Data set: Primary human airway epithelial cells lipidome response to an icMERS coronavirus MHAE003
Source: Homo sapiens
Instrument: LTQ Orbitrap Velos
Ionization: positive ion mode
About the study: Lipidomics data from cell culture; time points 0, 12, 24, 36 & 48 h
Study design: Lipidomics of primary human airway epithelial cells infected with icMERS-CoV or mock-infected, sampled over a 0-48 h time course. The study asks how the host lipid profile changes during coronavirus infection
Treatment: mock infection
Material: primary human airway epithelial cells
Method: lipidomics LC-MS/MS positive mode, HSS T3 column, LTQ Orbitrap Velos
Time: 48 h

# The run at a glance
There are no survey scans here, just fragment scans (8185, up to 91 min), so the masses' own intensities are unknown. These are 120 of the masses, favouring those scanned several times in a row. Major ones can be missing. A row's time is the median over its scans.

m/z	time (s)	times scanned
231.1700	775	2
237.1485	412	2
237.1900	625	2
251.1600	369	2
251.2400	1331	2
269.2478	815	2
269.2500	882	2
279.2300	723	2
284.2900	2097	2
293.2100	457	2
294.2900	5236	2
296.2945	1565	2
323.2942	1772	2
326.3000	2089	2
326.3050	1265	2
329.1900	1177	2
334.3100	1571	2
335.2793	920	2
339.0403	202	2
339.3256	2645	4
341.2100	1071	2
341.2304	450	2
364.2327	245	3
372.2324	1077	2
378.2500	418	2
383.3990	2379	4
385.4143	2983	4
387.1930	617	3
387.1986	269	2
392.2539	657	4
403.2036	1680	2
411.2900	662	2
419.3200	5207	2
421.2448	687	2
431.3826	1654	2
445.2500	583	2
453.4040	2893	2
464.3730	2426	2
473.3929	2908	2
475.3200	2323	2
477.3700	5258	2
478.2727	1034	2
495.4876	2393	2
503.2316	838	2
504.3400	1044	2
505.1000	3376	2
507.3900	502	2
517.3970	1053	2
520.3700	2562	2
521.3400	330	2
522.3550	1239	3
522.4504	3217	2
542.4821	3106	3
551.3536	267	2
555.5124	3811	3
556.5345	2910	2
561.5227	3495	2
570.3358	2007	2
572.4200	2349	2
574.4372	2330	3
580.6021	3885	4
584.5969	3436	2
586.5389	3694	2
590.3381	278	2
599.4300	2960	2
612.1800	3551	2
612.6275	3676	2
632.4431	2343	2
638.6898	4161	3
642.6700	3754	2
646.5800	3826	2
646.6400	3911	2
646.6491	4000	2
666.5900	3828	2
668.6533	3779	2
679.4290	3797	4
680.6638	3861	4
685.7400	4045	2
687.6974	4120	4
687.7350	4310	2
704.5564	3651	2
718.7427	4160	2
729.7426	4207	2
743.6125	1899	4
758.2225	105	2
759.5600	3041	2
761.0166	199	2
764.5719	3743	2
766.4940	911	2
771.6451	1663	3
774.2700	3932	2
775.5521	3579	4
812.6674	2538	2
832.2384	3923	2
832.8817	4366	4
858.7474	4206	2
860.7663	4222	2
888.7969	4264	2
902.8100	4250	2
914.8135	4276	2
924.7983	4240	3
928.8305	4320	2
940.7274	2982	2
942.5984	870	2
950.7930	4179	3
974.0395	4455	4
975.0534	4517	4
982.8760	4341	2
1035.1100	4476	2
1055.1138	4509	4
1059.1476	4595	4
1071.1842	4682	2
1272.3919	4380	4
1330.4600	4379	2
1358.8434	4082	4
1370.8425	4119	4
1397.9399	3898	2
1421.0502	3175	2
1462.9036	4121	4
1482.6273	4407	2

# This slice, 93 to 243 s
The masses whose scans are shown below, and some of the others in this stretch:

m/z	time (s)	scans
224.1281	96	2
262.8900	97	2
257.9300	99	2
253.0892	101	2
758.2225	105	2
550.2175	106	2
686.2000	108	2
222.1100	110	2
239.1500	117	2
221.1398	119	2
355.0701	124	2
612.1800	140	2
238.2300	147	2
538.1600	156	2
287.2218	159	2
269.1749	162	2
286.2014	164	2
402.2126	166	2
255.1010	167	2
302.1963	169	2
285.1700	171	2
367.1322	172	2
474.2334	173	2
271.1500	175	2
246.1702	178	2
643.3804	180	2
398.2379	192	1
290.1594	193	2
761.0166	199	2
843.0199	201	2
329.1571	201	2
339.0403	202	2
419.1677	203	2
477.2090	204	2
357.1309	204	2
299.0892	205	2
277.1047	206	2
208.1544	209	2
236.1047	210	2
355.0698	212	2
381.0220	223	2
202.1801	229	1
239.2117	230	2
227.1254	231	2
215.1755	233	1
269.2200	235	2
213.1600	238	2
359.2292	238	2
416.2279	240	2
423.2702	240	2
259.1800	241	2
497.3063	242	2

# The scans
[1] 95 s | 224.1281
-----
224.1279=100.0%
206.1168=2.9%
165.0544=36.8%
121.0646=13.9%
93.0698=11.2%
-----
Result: Ion formula C12H18NO3+; adduct and structure open. Estimated probability 1.00.
Peak assignments:
224.1279 = precursor
206.1168 = C12H16NO2+
165.0544 = C9H9O3+
121.0646 = C8H9O+
93.0698 = C7H9+

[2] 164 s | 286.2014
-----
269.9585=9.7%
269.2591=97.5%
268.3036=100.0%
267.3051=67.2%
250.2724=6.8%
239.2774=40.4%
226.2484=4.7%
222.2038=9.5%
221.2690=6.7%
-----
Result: Ion formula probably C15H28NO4+. This scan alone may not settle the call. Some main peaks are unassigned, so the spectrum may be mixed.

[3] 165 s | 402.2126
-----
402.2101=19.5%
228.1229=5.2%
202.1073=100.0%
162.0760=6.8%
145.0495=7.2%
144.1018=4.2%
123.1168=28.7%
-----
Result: Ion C19H32NO8+, likely [M+H]+ of C19H31NO8; structure open. Estimated probability 0.96.
Peak assignments:
402.2101 = precursor
228.1229 = C11H18NO4+
202.1073 = C9H16NO4+
162.0760 = C6H12NO4+
145.0495 = C6H9O4+
144.1018 = C7H14NO2+
123.1168 = C9H15+
Chance of each structure for C19H31NO8 [M+H]+:
CC1(C)CC(OC(=O)CCC(=O)O)CC(C)(C)N1CCOC(=O)CCC(=O)O (in silico): 0.22
other: 0.78

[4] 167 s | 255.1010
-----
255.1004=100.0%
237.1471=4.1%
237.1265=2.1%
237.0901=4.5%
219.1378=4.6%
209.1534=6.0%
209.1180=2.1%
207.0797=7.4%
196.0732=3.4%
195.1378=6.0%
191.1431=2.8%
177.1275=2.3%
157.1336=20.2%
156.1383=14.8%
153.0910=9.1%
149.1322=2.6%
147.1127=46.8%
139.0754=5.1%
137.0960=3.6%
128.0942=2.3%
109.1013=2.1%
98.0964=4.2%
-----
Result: Ion C8H19N2O5S+, likely [M+H]+ of C8H18N2O5S; structure open. This scan alone may not settle the call. Estimated probability 0.79.
Peak assignments:
255.1004 = precursor
237.0901 = C8H17N2O4S+
207.0797 = C7H15N2O3S+
157.1336 = C8H17N2O+
147.1127 = C6H15N2O2+
139.0754 = C8H11O2+
109.1013 = C8H13+
98.0964 = C6H12N+
Chance of each structure for C8H18N2O5S [M+H]+:
O=S(=O)(O)CC[N+]1([O-])CCN(CCO)CC1 (in silico): 0.15
other: 0.85

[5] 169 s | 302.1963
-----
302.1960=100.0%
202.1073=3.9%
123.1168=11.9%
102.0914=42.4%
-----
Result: Ion C15H28NO5+, likely [M+H]+ of C15H27NO5; structure open. Estimated probability 0.96.
Peak assignments:
302.1960 = precursor
202.1073 = C9H16NO4+
123.1168 = C9H15+
102.0914 = C5H12NO+
Chance of each structure for C15H27NO5 [M+H]+:
CC1(C)CC(OC(=O)CCC(=O)O)CC(C)(C)N1CCO: 0.58
CC1(C)CC(O)CC(C)(C)N1CCOC(=O)CCC(=O)O: 0.05
CCON1C(C)(C)CC(OC(=O)CCC(=O)O)CC1(C)C: 0.04
CC(O)N1C(C)(C)CC(OC(=O)CCC(=O)O)CC1(C)C: 0.03
other: 0.30

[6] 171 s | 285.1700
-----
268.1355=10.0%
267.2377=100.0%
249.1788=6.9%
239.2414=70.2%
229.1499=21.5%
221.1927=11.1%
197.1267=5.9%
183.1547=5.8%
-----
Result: Ion formula C15H25O5+; adduct and structure open. This scan alone may not settle the call. Some main peaks are unassigned, so the spectrum may be mixed.

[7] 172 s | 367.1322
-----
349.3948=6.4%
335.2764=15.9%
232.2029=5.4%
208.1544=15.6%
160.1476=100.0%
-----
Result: Ion formula C17H23N2O5S+; adduct and structure open. This scan alone may not settle the call. Some main peaks are unassigned, so the spectrum may be mixed.

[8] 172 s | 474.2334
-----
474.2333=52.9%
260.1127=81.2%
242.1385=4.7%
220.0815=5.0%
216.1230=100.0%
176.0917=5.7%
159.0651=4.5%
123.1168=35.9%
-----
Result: Ion formula probably C22H36NO10+. Estimated probability 0.50.
Peak assignments:
474.2333 = precursor
260.1127 = C11H18NO6+
242.1385 = C12H20NO4+
220.0815 = C8H14NO6+
216.1230 = C10H18NO4+
176.0917 = C7H14NO4+
159.0651 = C7H11O4+
123.1168 = C9H15+

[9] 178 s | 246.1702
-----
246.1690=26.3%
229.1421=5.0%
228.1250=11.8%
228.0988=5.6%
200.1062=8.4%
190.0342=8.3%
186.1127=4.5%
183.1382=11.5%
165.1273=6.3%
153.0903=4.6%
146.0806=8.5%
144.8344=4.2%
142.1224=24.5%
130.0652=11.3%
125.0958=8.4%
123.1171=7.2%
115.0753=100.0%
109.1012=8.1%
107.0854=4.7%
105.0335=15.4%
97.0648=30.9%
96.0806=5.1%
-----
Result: Ion formula probably C12H24NO4+. Estimated probability 0.89.
Peak assignments:
246.1690 = precursor
229.1421 = C12H21O4+
186.1127 = C9H16NO3+
183.1382 = C11H19O2+
165.1273 = C11H17O+
153.0903 = C9H13O2+
146.0806 = C6H12NO3+
142.1224 = C8H16NO+
130.0652 = C9H8N+
125.0958 = C8H13O+
123.1171 = C9H15+
115.0753 = C6H11O2+
109.1012 = C8H13+
107.0854 = C8H11+
105.0335 = C7H5O+
97.0648 = C6H9O+
96.0806 = C6H10N+

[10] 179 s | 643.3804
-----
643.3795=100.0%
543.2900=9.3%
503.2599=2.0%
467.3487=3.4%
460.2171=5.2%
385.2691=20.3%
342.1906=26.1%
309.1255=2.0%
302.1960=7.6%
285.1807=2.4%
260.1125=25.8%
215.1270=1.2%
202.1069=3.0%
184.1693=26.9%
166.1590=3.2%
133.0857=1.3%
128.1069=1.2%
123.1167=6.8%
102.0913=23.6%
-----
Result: Losses from the precursor: C6H8O6 to 467.3487. Low-mass fragments fit 166.1590 C11H20N+, 123.1167 C9H15+. No formula scored well. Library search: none.

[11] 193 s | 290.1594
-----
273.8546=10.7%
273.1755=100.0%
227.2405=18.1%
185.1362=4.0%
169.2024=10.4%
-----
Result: Ion formula C13H24NO6+; adduct and structure open. This scan alone may not settle the call. Some main peaks are unassigned, so the spectrum may be mixed.

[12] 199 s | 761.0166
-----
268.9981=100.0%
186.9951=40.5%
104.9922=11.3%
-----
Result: Likely salt cluster ion: C18H27O18Na10+. Estimated probability 0.85.

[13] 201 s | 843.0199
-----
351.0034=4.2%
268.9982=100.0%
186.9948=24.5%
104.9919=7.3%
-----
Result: Likely salt cluster ion: C20H30O20Na11+. Estimated probability 0.66.

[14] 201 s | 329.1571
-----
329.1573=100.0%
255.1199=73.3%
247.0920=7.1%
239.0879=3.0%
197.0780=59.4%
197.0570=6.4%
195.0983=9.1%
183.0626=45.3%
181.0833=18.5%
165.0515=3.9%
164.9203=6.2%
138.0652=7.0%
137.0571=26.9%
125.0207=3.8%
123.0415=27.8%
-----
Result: Ion C14H26NaO7+, likely [M+Na]+ of C14H26O7; structure open. Estimated probability 0.81.
Peak assignments:
329.1573 = precursor
255.1199 = C11H20NaO5+
239.0879 = C10H16NaO5+
197.0780 = C8H14NaO4+
195.0983 = C9H16NaO3+
183.0626 = C7H12NaO4+
181.0833 = C8H14NaO3+
165.0515 = C7H10NaO3+
137.0571 = C6H10NaO2+
125.0207 = C4H6NaO3+
123.0415 = C5H8NaO2+

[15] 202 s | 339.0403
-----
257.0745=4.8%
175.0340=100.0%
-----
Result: Ranked ion formulas (unconfirmed): C10H16N2O7PS+ 0.18. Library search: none.

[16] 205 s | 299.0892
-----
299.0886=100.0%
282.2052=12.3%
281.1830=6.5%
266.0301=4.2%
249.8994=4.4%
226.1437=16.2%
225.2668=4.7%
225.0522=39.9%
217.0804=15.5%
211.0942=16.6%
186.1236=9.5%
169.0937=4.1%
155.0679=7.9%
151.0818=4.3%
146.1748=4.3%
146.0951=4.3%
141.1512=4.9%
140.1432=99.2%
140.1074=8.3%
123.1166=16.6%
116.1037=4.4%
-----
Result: Low-mass fragments fit 140.1074 C8H14NO+. No formula scored well. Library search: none.

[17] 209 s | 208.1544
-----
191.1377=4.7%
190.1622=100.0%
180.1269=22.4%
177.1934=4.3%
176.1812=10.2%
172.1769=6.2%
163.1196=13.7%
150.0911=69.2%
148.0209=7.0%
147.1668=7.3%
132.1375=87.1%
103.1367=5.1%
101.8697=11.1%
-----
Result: Ion formula C9H22NO4+; adduct and structure open. This scan alone may not settle the call. Some main peaks are unassigned, so the spectrum may be mixed.

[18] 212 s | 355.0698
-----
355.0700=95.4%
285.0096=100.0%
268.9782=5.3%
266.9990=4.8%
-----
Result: Reads as siloxane background ion. Estimated probability 0.95.

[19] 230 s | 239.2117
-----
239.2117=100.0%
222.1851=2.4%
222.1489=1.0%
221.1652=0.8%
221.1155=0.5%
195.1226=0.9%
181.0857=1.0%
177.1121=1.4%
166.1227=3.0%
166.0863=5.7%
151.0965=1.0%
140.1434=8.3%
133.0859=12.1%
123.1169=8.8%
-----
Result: Ion formula probably C14H27N2O+. This ion alone may not settle the call. Estimated probability 0.52.
Peak assignments:
239.2117 = precursor
222.1851 = C14H24NO+
166.1227 = C10H16NO+
140.1434 = C9H18N+
123.1169 = C9H15+

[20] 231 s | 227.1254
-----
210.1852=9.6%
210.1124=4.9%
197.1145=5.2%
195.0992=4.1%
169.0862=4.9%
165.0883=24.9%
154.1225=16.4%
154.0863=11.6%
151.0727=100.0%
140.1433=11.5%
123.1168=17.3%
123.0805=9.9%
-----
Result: No formula scored well. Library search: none.

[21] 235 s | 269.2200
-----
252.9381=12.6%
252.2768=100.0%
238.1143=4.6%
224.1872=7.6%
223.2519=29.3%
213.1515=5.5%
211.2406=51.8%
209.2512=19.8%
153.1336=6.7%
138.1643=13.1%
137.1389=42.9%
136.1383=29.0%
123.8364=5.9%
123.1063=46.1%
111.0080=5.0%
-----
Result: Ion formula probably C15H29N2O2+. This scan alone may not settle the call. Some main peaks are unassigned, so the spectrum may be mixed.

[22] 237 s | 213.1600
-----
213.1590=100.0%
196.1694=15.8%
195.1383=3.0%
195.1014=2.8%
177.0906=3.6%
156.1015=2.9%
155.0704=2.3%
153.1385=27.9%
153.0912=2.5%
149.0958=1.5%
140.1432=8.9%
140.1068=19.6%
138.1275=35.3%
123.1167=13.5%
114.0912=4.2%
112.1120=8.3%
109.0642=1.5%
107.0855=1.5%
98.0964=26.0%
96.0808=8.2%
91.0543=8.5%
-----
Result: Ion formula probably C11H21N2O2+. Estimated probability 0.73.
Peak assignments:
213.1590 = precursor
156.1015 = C8H14NO2+
153.1385 = C9H17N2+
153.0912 = C9H13O2+
149.0958 = C10H13O+
140.1432 = C9H18N+
140.1068 = C8H14NO+
138.1275 = C9H16N+
123.1167 = C9H15+
114.0912 = C6H12NO+
112.1120 = C7H14N+
109.0642 = C7H9O+
107.0855 = C8H11+
98.0964 = C6H12N+
96.0808 = C6H10N+
91.0543 = C7H7+

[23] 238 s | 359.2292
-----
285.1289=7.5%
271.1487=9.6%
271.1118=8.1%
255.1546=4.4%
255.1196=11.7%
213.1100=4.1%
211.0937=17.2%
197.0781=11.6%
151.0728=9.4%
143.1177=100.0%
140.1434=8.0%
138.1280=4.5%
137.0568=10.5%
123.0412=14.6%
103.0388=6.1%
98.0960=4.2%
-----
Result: Low-mass fragments fit 140.1434 C9H18N+, 103.0388 C4H7O3+. No formula scored well. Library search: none.

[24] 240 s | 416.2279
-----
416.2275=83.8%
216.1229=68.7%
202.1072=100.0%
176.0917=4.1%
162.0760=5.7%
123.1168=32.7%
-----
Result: Ion C20H34NO8+, likely [M+H]+ of C20H33NO8; structure open. Estimated probability 0.94.
Peak assignments:
416.2275 = precursor
216.1229 = C10H18NO4+
202.1072 = C9H16NO4+
176.0917 = C7H14NO4+
162.0760 = C6H12NO4+
123.1168 = C9H15+
Chance of each structure for C20H33NO8 [M+H]+:
COC(=O)CCC(=O)OCCN1C(C)(C)CC(OC(=O)CCC(=O)O)CC1(C)C (in silico): 0.17
other: 0.83

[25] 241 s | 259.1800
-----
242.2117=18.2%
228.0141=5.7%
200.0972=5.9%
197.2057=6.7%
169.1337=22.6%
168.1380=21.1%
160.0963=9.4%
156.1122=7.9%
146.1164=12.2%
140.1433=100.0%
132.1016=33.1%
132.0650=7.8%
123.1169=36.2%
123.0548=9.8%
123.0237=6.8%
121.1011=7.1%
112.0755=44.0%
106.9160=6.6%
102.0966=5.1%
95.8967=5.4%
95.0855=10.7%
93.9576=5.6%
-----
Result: Ion formula probably C16H23N2O+. Estimated probability 0.83.
Peak assignments:
169.1337 = C9H17N2O+
168.1380 = C10H18NO+
140.1433 = C9H18N+
123.1169 = C9H15+
123.0548 = C6H7N2O+
121.1011 = C9H13+
112.0755 = C6H10NO+
95.0855 = C7H11+

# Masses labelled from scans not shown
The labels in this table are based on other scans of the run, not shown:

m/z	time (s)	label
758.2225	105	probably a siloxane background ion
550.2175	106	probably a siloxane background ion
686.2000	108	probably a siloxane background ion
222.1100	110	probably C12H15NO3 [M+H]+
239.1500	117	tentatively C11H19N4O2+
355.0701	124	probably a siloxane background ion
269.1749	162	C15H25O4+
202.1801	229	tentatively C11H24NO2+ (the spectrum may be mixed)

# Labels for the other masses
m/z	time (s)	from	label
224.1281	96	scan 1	C12H18NO3+
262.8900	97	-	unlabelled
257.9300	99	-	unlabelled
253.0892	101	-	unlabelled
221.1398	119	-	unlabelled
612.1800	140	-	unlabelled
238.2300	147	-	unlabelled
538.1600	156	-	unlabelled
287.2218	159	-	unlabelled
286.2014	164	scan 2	tentatively C15H28NO4+ (the spectrum may be mixed)
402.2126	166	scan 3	probably C19H31NO8 [M+H]+
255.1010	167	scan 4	probably C8H18N2O5S [M+H]+
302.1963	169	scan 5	probably C15H27NO5 [M+H]+
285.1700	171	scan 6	probably C15H25O5+ (the spectrum may be mixed)
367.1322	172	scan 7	probably C17H23N2O5S+ (the spectrum may be mixed)
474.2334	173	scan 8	tentatively C22H36NO10+
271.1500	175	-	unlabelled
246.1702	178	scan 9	tentatively C12H24NO4+
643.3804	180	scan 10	unlabelled
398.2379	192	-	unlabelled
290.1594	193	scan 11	probably C13H24NO6+ (the spectrum may be mixed)
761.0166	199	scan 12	probably a salt cluster ion
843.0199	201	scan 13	probably a salt cluster ion
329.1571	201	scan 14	probably C14H26O7 [M+Na]+
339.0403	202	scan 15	unlabelled
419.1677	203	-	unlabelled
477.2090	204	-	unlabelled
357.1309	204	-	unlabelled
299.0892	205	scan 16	unlabelled
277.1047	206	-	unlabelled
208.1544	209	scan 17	probably C9H22NO4+ (the spectrum may be mixed)
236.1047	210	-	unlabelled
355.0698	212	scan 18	probably a siloxane background ion
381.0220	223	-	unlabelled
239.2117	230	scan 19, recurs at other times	tentatively C14H27N2O+ (perhaps background, or a peak's tail)
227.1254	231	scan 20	unlabelled
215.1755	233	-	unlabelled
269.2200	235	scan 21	tentatively C15H29N2O2+ (the spectrum may be mixed)
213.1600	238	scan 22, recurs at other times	tentatively C11H21N2O2+ (perhaps background, or a peak's tail)
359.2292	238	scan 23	unlabelled
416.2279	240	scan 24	probably C20H33NO8 [M+H]+
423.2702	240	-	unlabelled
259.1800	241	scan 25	tentatively C16H23N2O+
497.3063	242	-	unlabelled